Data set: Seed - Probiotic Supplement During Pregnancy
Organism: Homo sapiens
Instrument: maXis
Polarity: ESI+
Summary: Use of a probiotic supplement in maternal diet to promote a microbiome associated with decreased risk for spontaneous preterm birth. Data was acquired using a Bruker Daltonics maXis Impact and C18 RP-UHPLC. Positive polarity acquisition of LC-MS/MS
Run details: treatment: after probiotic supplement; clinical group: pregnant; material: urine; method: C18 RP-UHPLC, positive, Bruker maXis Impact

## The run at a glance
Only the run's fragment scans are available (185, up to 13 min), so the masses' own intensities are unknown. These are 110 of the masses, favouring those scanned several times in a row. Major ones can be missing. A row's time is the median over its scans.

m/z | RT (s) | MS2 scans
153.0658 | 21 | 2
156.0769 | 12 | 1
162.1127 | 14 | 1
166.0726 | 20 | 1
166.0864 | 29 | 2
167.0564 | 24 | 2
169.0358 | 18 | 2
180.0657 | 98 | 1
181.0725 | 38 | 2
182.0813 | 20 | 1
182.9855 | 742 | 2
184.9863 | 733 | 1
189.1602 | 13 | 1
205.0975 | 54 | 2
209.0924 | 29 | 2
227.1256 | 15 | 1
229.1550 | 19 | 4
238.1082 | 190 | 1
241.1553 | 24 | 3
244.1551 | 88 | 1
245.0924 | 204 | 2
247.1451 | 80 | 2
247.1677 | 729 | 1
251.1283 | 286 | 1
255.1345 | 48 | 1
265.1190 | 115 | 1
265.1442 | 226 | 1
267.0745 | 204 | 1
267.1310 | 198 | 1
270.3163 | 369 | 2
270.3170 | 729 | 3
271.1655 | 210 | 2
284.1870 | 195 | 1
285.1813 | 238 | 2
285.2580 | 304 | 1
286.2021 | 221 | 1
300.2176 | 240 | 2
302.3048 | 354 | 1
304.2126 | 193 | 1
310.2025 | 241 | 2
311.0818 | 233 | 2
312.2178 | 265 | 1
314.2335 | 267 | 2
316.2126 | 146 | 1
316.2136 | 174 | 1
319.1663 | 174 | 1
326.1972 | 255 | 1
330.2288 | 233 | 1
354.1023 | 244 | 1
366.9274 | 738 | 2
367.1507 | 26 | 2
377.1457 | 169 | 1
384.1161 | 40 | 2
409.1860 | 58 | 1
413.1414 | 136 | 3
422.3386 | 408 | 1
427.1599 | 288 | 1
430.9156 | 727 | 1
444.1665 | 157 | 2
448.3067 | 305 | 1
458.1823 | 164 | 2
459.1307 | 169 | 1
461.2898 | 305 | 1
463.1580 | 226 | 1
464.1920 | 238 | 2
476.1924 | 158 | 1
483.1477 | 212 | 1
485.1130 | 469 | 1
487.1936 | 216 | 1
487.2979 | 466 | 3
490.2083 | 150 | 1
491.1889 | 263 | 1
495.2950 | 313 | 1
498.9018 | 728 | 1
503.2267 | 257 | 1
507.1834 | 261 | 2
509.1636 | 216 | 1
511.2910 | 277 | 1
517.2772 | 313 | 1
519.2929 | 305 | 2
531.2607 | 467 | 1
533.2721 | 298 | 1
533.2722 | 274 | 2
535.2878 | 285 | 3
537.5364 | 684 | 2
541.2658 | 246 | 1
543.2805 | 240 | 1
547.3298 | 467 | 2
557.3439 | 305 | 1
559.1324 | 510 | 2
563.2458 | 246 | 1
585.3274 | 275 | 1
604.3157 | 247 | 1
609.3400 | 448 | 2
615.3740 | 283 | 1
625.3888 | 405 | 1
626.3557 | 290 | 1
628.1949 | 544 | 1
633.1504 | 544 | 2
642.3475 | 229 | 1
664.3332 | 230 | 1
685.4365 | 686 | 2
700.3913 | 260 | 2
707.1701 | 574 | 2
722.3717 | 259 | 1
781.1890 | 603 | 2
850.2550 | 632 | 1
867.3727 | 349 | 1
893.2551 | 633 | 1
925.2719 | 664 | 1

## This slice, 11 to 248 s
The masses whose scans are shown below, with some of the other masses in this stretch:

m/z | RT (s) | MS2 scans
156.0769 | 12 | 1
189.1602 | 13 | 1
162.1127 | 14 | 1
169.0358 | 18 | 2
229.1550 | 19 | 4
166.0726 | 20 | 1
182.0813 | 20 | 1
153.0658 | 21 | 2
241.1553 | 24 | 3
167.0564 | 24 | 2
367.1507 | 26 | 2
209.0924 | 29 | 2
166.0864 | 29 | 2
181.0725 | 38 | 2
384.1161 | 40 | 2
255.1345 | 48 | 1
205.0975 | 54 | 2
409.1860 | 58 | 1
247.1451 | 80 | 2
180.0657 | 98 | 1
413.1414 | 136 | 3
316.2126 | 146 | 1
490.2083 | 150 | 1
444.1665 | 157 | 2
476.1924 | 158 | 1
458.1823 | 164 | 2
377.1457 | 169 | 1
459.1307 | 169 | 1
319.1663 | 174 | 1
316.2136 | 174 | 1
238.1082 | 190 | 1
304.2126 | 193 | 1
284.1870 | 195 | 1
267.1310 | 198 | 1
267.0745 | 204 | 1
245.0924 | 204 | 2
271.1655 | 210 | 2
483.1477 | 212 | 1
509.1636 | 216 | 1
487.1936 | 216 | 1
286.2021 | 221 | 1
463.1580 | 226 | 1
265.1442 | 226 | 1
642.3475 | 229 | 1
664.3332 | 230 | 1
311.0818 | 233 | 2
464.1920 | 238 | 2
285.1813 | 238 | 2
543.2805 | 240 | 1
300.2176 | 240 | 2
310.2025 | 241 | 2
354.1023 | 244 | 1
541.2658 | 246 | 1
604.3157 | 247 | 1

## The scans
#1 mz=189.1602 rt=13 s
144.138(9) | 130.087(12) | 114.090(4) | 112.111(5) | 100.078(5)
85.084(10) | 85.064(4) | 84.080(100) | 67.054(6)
The ion is C9H21N2O2+.
Peaks: 67.054 C5H7+ | 84.080 C5H10N+ | 85.064 C5H9O+ | 112.111 C7H14N+ loss of C2H7NO2 | 114.090 C6H12NO+ loss of C3H9NO | 130.087 C6H12NO2+ loss of C3H9N | 144.138 C8H18NO+ loss of CH3NO

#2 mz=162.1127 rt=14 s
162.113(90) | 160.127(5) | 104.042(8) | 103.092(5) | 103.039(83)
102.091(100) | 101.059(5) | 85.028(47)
The ion is C7H16NO3+.
Peaks: 85.028 C4H5O2+ | 101.059 C5H9O2+ loss of C2H7NO | 102.091 C5H12NO+ loss of C2H4O2 | 103.039 C4H7O3+ loss of C3H9N | 162.113 C7H16NO3+ precursor

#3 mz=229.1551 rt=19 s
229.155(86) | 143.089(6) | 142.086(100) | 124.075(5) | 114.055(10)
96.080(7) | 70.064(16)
[M]+ of C11H21N2O3; best candidate, uncertain: Tmap, CC(C(=O)N1CCCC1C(=O)[O-])[N+](C)(C)C.
Candidates, with the chance of each: 69% Tmap, CC(C(=O)N1CCCC1C(=O)[O-])[N+](C)(C)C as [M]+ | 3% C[N+](C)(C)CCC(=O)N1CCCC1C(=O)O as [M]+ (in silico) | 28% other
Peaks: 70.064 C4H8N+ | 96.080 C6H10N+ | 114.055 C5H8NO2+ | 124.075 C7H10NO+ | 142.086 C7H12NO2+ loss of C4H9NO | 229.155 C11H21N2O3+ precursor

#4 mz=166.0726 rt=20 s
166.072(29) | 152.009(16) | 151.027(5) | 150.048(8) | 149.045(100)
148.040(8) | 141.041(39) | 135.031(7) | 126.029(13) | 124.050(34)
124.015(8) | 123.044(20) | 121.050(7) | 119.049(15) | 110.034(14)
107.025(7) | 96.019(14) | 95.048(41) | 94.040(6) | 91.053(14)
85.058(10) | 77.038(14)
C6H8N5O+; most likely C6H7N5O as [M+H]+. No structure assigned.

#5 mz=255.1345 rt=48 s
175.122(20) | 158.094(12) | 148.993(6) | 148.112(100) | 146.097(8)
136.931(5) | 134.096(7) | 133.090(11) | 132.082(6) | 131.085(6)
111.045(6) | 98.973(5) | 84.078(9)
C12H19N2O4+; most likely C12H18N2O4 as [M+H]+. No structure assigned.
Peaks: 131.085 C10H11+ | 132.082 C9H10N+ | 133.090 C9H11N+• | 134.096 C9H12N+ | 148.112 C10H14N+ | 175.122 C11H15N2+ loss of CH4O4

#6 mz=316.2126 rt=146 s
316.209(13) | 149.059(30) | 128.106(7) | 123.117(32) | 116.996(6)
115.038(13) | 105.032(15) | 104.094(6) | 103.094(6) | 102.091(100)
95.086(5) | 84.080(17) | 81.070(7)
C16H30NO5+; most likely C16H29NO5 as [M+H]+. No structure assigned. Likely class: Fatty Acyls.
Candidates for C16H29NO5 [M+H]+, with the chance of each: 21% COC(=O)CCC(=O)OCCN1C(C)(C)CC(O)CC1(C)C | 6% COC(=O)CCC(=O)OC1CC(C)(C)N(CCO)C(C)(C)C1 (in silico) | 73% other
Peaks: 81.070 C6H9+ | 84.080 C5H10N+ | 95.086 C7H11+ | 102.091 C5H12NO+ | 115.038 C5H7O3+ | 123.117 C9H15+ | 128.106 C7H14NO+ | 149.059 C9H9O2+ | 316.209 C16H30NO5+ precursor

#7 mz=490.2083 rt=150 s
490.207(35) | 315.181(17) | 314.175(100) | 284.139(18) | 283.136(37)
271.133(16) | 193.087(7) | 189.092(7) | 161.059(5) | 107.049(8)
C25H32NO9+; most likely C25H31NO9 as [M+H]+. No structure assigned.
Peaks: 107.049 C7H7O+ | 161.059 C10H9O2+ | 189.092 C12H13O2+ | 193.087 C11H13O3+ | 271.133 C17H19O3+ | 314.175 C19H24NO3+ | 490.207 C25H32NO9+ precursor

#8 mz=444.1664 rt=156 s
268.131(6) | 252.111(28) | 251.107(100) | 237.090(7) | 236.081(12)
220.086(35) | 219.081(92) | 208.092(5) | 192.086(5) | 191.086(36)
The ion is C23H26NO8+. A better scan would help confirm this.
Peaks: 191.086 C15H11+ | 192.086 C7H14NO5+ | 219.081 C16H11O+ | 237.090 C16H13O2+ | 251.107 C17H15O2+

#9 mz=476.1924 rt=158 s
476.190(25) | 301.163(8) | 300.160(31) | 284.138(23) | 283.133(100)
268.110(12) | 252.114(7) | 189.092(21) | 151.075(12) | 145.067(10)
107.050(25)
C24H30NO9+; most likely C24H29NO9 as [M+H]+. No structure assigned.
Candidates for C24H29NO9 [M+H]+, with the chance of each: 19% COc1cc2c(cc1OC)C(Cc1ccc(OC3OC(C(=O)O)C(O)C(O)C3O)cc1)NCC2 (in silico) | 81% other
Peaks: 107.050 C7H7O+ | 151.075 C9H11O2+ | 189.092 C12H13O2+ | 268.110 C17H16O3+• | 283.133 C18H19O3+ | 300.160 C18H22NO3+ | 476.190 C24H30NO9+ precursor

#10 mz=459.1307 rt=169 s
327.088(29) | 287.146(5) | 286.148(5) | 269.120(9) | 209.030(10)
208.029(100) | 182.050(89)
[M+H]+ of C16H22N6O8S, probably CSc1nc(NC(=O)NC(C(=O)O)C(C)O)c2ncn(C3OC(CO)C(O)C3O)c2n1.
Candidates for C16H22N6O8S [M+H]+, with the chance of each: 74% CSc1nc(NC(=O)NC(C(=O)O)C(C)O)c2ncn(C3OC(CO)C(O)C3O)c2n1 | 26% other
Peaks: 208.029 C7H6N5OS+ | 287.146 C10H19N6O4+

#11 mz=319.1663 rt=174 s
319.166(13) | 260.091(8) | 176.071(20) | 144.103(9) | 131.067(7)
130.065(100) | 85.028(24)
[M+H]+ of C17H22N2O4; best candidate, uncertain: C[N+](C)(C)CC(CC(=O)[O-])OC(=O)Cc1c[nH]c2ccccc12.
Candidates for C17H22N2O4 [M+H]+, with the chance of each: 64% C[N+](C)(C)CC(CC(=O)[O-])OC(=O)Cc1c[nH]c2ccccc12 | 36% other
Peaks: 85.028 C4H5O2+ | 130.065 C9H8N+ | 176.071 C10H10NO2+ | 260.091 C14H14NO4+ loss of C3H9N | 319.166 C17H23N2O4+ precursor

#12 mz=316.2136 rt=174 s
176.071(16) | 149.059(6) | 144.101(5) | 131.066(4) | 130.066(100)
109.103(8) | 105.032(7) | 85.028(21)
Ranked ion formulas (unconfirmed): C16H30NO5+ 0.35. Fragments with one fitting formula: 85.028 C4H5O2+.

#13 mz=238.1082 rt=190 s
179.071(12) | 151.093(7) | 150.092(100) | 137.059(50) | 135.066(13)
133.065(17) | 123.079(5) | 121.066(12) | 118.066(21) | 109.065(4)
C12H16NO4+; most likely C12H15NO4 as [M+H]+. No structure assigned. Likely class: Carboxylic acids and derivatives.
Peaks: 109.065 C7H9O+ | 118.066 C8H8N+ | 121.066 C8H9O+ | 133.065 C9H9O+ | 137.059 C8H9O2+ | 150.092 C9H12NO+ loss of C3H4O3 | 179.071 C10H11O3+ loss of C2H5NO

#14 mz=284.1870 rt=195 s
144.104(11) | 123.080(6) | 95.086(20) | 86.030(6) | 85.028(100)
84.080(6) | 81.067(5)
The ion is C15H26NO4+.
Peaks: 84.080 C5H10N+ | 85.028 C4H5O2+ | 95.086 C7H11+ | 123.080 C8H11O+

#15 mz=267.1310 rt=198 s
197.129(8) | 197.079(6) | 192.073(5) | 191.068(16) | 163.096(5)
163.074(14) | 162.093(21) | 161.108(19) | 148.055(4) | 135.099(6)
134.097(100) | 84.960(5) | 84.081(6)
Fragments with one fitting formula: 84.081 C5H10N+.

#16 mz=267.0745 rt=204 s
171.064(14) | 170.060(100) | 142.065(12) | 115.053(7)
Best ion formula, uncertain: C13H12N2NaO3+.
Candidates for C13H12N2O3 [M+Na]+, with the chance of each: 15% 2-[3-(1H-indol-2-yl)prop-2-enoylamino]acetic acid, O=C(O)CNC(=O)C=Cc1cc2ccccc2[nH]1 | 5% Indolyl-3-acryloylglycine, O=C(O)CNC(=O)C=Cc1c[nH]c2ccccc12 | 80% other
Peaks: 115.053 C9H7+ | 142.065 C10H8N+ | 170.060 C11H8NO+ loss of C2H4NNaO2

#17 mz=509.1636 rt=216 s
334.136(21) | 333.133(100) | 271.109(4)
Best ion formula, uncertain: C22H30NaO12+.

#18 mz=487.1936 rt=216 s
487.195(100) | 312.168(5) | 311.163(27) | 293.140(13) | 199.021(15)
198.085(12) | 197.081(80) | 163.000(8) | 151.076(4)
Tentatively 16-Glucuronide-estriol, CC12CCC3c4ccc(O)cc4CCC3C1CC(OC1OC(C(=O)O)C(O)C(O)C1O)C2O or a related isomer (C24H32O9, [M+Na]+).
Peaks: 163.000 C6H4NaO4+ | 197.081 C10H13O4+ | 199.021 C6H8NaO6+ | 293.140 C16H21O5+ | 311.163 C18H24NaO3+ | 487.195 C24H32NaO9+ precursor

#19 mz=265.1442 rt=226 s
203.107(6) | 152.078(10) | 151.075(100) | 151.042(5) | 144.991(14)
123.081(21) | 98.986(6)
[M+H]+ of C15H20O4; best candidate, uncertain: Gamma-CEHC, Cc1c(O)cc2c(c1C)OC(C)(CCC(=O)O)CC2.
Candidates for C15H20O4 [M+H]+, with the chance of each: 58% Gamma-CEHC, Cc1c(O)cc2c(c1C)OC(C)(CCC(=O)O)CC2 | 5% Cc1cc2c(c(C)c1O)CC(CC(=O)O)C(C)(C)O2 | 4% Cc1cc2c(c(C)c1O)CCC(C)(CCC(=O)O)O2 | 3% Cc1cc(O)c(C)c2c1OC(C)(CCC(=O)O)CC2 | 30% other
Peaks: 123.081 C8H11O+ | 151.075 C9H11O2+ | 203.107 C13H15O2+ loss of C2H6O2

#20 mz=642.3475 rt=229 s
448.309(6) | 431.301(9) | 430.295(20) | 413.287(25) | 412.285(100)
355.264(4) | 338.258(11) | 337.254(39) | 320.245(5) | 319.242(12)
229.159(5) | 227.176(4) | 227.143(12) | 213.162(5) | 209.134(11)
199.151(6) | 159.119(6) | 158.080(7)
Tentatively CC(CCC(=O)NCC(=O)O)C1CCC2C3C(O)CC4CC(OC5OC(C(=O)O)C(O)C(O)C5O)CCC4(C)C3CC(O)C12C or a related isomer (C32H51NO12, [M+H]+). Likely class: Steroids and steroid derivatives.
Candidates for C32H51NO12 [M+H]+, with the chance of each: 41% CC(CCC(=O)NCC(=O)O)C1CCC2C3C(O)CC4CC(OC5OC(C(=O)O)C(O)C(O)C5O)CCC4(C)C3CC(O)C12C | 4% CC(CCC(=O)NCC(=O)O)C1CCC2C3C(O)CC4CC(O)CCC4(C)C3CC(OC3OC(C(=O)O)C(O)C(O)C3O)C12C (in silico) | 4% CC(CCC(=O)NCC(=O)O)C1CCC2C3CCC4CC(OC5OC(C(=O)O)C(O)C(O)C5O)CC(O)C4(C)C3CC(O)C12C | 51% other
Peaks: 158.080 C7H12NO3+ | 227.143 C16H19O+ | 229.159 C16H21O+ | 319.242 C24H31+ | 337.254 C24H33O+ | 355.264 C24H35O2+ | 412.285 C26H38NO3+ | 430.295 C26H40NO4+ | 431.301 C23H43O7+

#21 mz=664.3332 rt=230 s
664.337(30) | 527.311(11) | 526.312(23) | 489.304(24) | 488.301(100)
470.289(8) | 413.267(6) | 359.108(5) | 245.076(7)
Elutes with scan 20, and together they fit one molecule, C32H51NO12, as [M+H]+ there and [M+Na]+ here. That would make the ion C32H51NNaO12+.
Peaks: 488.301 C28H42NO6+ | 527.311 C27H45NO9+• | 664.337 C32H51NNaO12+ precursor

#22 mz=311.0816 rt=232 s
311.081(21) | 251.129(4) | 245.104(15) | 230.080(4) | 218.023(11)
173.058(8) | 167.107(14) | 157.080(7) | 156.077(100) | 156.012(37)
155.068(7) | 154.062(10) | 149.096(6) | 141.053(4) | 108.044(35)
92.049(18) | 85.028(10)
[M+H]+ of C12H14N4O4S, probably Sulfadimethoxine, COc1cc(NS(=O)(=O)c2ccc(N)cc2)nc(OC)n1.
Candidates for C12H14N4O4S [M+H]+, with the chance of each: 78% Sulfadimethoxine, COc1cc(NS(=O)(=O)c2ccc(N)cc2)nc(OC)n1 | 9% sulphamoprine, COc1cc(OC)nc(NS(=O)(=O)c2ccc(N)cc2)n1 | 5% Sulfadoxine, COc1ncnc(NS(=O)(=O)c2ccc(N)cc2)c1OC | 8% other
Peaks: 85.028 C4H5O2+ | 92.049 C6H6N+ (piece *c1ccc(N)cc1) | 108.044 C6H6NO+ | 149.096 C10H13O+ | 154.062 C6H8N3O2+ (piece *Nc1cc(OC)nc(OC)n1) | 156.012 C6H6NO2S+ (piece *S(=O)(=O)c1ccc(N)cc1) | 156.077 C6H10N3O2+ (piece *Nc1cc(OC)nc(OC)n1) | 167.107 C10H15O2+ | 218.023 C6H8N3O4S+ (piece *S(=O)(=O)Nc1cc(OC)nc(OC)n1) | 245.104 C12H13N4O2+ loss of H2O2S | 311.081 C12H15N4O4S+ precursor

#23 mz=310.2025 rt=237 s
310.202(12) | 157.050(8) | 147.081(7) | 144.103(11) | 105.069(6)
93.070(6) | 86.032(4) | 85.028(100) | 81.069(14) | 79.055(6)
The ion is C17H28NO4+.
Peaks: 79.055 C6H7+ | 81.069 C6H9+ | 85.028 C4H5O2+ | 93.070 C7H9+ | 105.069 C8H9+ | 147.081 C10H11O+ | 157.050 C7H9O4+ | 310.202 C17H28NO4+ precursor

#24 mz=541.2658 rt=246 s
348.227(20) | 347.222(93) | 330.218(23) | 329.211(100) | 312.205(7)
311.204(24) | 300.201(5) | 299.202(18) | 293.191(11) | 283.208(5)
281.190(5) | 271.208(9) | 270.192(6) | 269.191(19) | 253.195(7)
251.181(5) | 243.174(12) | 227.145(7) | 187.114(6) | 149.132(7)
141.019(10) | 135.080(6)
Tentatively CC12CCC(OC3OC(C(=O)O)C(O)C(O)C3O)CC1CCC1C2C(=O)CC2(C)C1CCC2(O)C(=O)CO or a related isomer (C27H40O11, [M+H]+). Likely class: Steroids and steroid derivatives.
Candidates for C27H40O11 [M+H]+, with the chance of each: 33% CC12CCC(OC3OC(C(=O)O)C(O)C(O)C3O)CC1CCC1C2C(=O)CC2(C)C1CCC2(O)C(=O)CO | 23% CC12CCC(O)CC1CCC1C2C(=O)CC2(C)C1CCC2(O)C(=O)COC1OC(C(=O)O)C(O)C(O)C1O | 44% other
Peaks: 135.080 C9H11O+ | 141.019 C6H5O4+ | 149.132 C11H17+ | 243.174 C17H23O+ | 253.195 C19H25+ | 269.191 C19H25O+ | 281.190 C20H25O+ | 293.191 C21H25O+ | 311.204 C14H31O7+ | 329.211 C21H29O3+ | 347.222 C21H31O4+

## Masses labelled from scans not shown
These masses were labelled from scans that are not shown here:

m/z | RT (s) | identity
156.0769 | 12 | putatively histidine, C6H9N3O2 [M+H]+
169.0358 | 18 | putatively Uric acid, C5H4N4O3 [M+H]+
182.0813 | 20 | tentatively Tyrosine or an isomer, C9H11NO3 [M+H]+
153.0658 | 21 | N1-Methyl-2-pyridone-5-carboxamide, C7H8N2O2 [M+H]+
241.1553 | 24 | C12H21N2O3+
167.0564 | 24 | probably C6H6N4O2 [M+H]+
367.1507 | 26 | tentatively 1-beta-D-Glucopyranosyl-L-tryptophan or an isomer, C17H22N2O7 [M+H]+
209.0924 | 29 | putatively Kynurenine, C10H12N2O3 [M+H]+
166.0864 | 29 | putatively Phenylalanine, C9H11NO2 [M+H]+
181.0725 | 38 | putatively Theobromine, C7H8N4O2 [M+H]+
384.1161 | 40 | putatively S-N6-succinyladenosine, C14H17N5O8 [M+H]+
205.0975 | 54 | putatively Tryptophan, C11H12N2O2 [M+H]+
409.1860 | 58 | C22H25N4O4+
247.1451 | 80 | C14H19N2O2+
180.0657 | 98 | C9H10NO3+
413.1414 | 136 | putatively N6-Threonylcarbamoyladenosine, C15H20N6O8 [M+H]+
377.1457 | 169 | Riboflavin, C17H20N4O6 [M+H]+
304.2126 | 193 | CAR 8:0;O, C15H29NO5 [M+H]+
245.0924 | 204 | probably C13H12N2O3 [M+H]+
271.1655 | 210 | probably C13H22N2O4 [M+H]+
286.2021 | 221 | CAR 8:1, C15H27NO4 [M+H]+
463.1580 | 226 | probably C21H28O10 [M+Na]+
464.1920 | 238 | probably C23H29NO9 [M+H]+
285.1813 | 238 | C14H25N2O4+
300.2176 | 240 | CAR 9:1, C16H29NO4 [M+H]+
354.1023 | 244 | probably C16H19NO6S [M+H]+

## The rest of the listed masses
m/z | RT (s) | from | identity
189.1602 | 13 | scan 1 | C9H21N2O2+
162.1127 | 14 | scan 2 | C7H16NO3+
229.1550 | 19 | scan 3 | tentatively Tmap, C11H21N2O3 [M]+
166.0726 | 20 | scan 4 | probably C6H7N5O [M+H]+
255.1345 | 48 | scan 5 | probably C12H18N2O4 [M+H]+
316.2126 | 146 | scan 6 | probably C16H29NO5 [M+H]+
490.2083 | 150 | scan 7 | probably C25H31NO9 [M+H]+
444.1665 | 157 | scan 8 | probably C23H26NO8+
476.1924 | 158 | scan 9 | probably C24H29NO9 [M+H]+
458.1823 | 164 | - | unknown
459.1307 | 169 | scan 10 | likely CSc1nc(NC(=O)NC(C(=O)O)C(C)O)c2ncn(C3OC(CO)C(O)C3O)c2n1, C16H22N6O8S [M+H]+
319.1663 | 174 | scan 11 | tentatively C[N+](C)(C)CC(CC(=O)[O-])OC(=O)Cc1c[nH]c2ccccc12, C17H22N2O4 [M+H]+
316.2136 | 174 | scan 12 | unknown
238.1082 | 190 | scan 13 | probably C12H15NO4 [M+H]+
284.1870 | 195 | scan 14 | C15H26NO4+
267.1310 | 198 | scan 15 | unknown
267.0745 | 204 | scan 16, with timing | probably [M+Na]+ of the molecule that gives 245.0924 (C13H12N2O3)
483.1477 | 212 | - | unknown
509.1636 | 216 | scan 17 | tentatively C22H30NaO12+
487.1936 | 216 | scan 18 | tentatively 16-Glucuronide-estriol or an isomer, C24H32O9 [M+Na]+
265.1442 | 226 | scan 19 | tentatively Gamma-CEHC, C15H20O4 [M+H]+
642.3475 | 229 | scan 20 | tentatively CC(CCC(=O)NCC(=O)O)C1CCC2C3C(O)CC4CC(OC5OC(C(=O)O)C(O)C(O)C5O)CCC4(C)C3CC(O)C12C or an isomer, C32H51NO12 [M+H]+
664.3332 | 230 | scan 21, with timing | probably [M+Na]+ of the molecule that gives 642.3475 (C32H51NO12)
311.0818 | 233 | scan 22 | likely Sulfadimethoxine, C12H14N4O4S [M+H]+, often an added standard
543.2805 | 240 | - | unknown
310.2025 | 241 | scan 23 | C17H28NO4+
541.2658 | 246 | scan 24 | tentatively CC12CCC(OC3OC(C(=O)O)C(O)C(O)C3O)CC1CCC1C2C(=O)CC2(C)C1CCC2(O)C(=O)CO or an isomer, C27H40O11 [M+H]+
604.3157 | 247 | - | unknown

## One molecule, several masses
- At 204 s, 2 masses probably come from one molecule, C13H12N2O3: 245.0924 [M+H]+ and 267.0745 [M+Na]+.
- At 229 s, 2 masses probably come from one molecule, tentatively CC(CCC(=O)NCC(=O)O)C1CCC2C3C(O)CC4CC(OC5OC(C(=O)O)C(O)C(O)C5O)CCC4(C)C3CC(O)C12C or an isomer (C32H51NO12): 642.3475 [M+H]+ and 664.3332 [M+Na]+.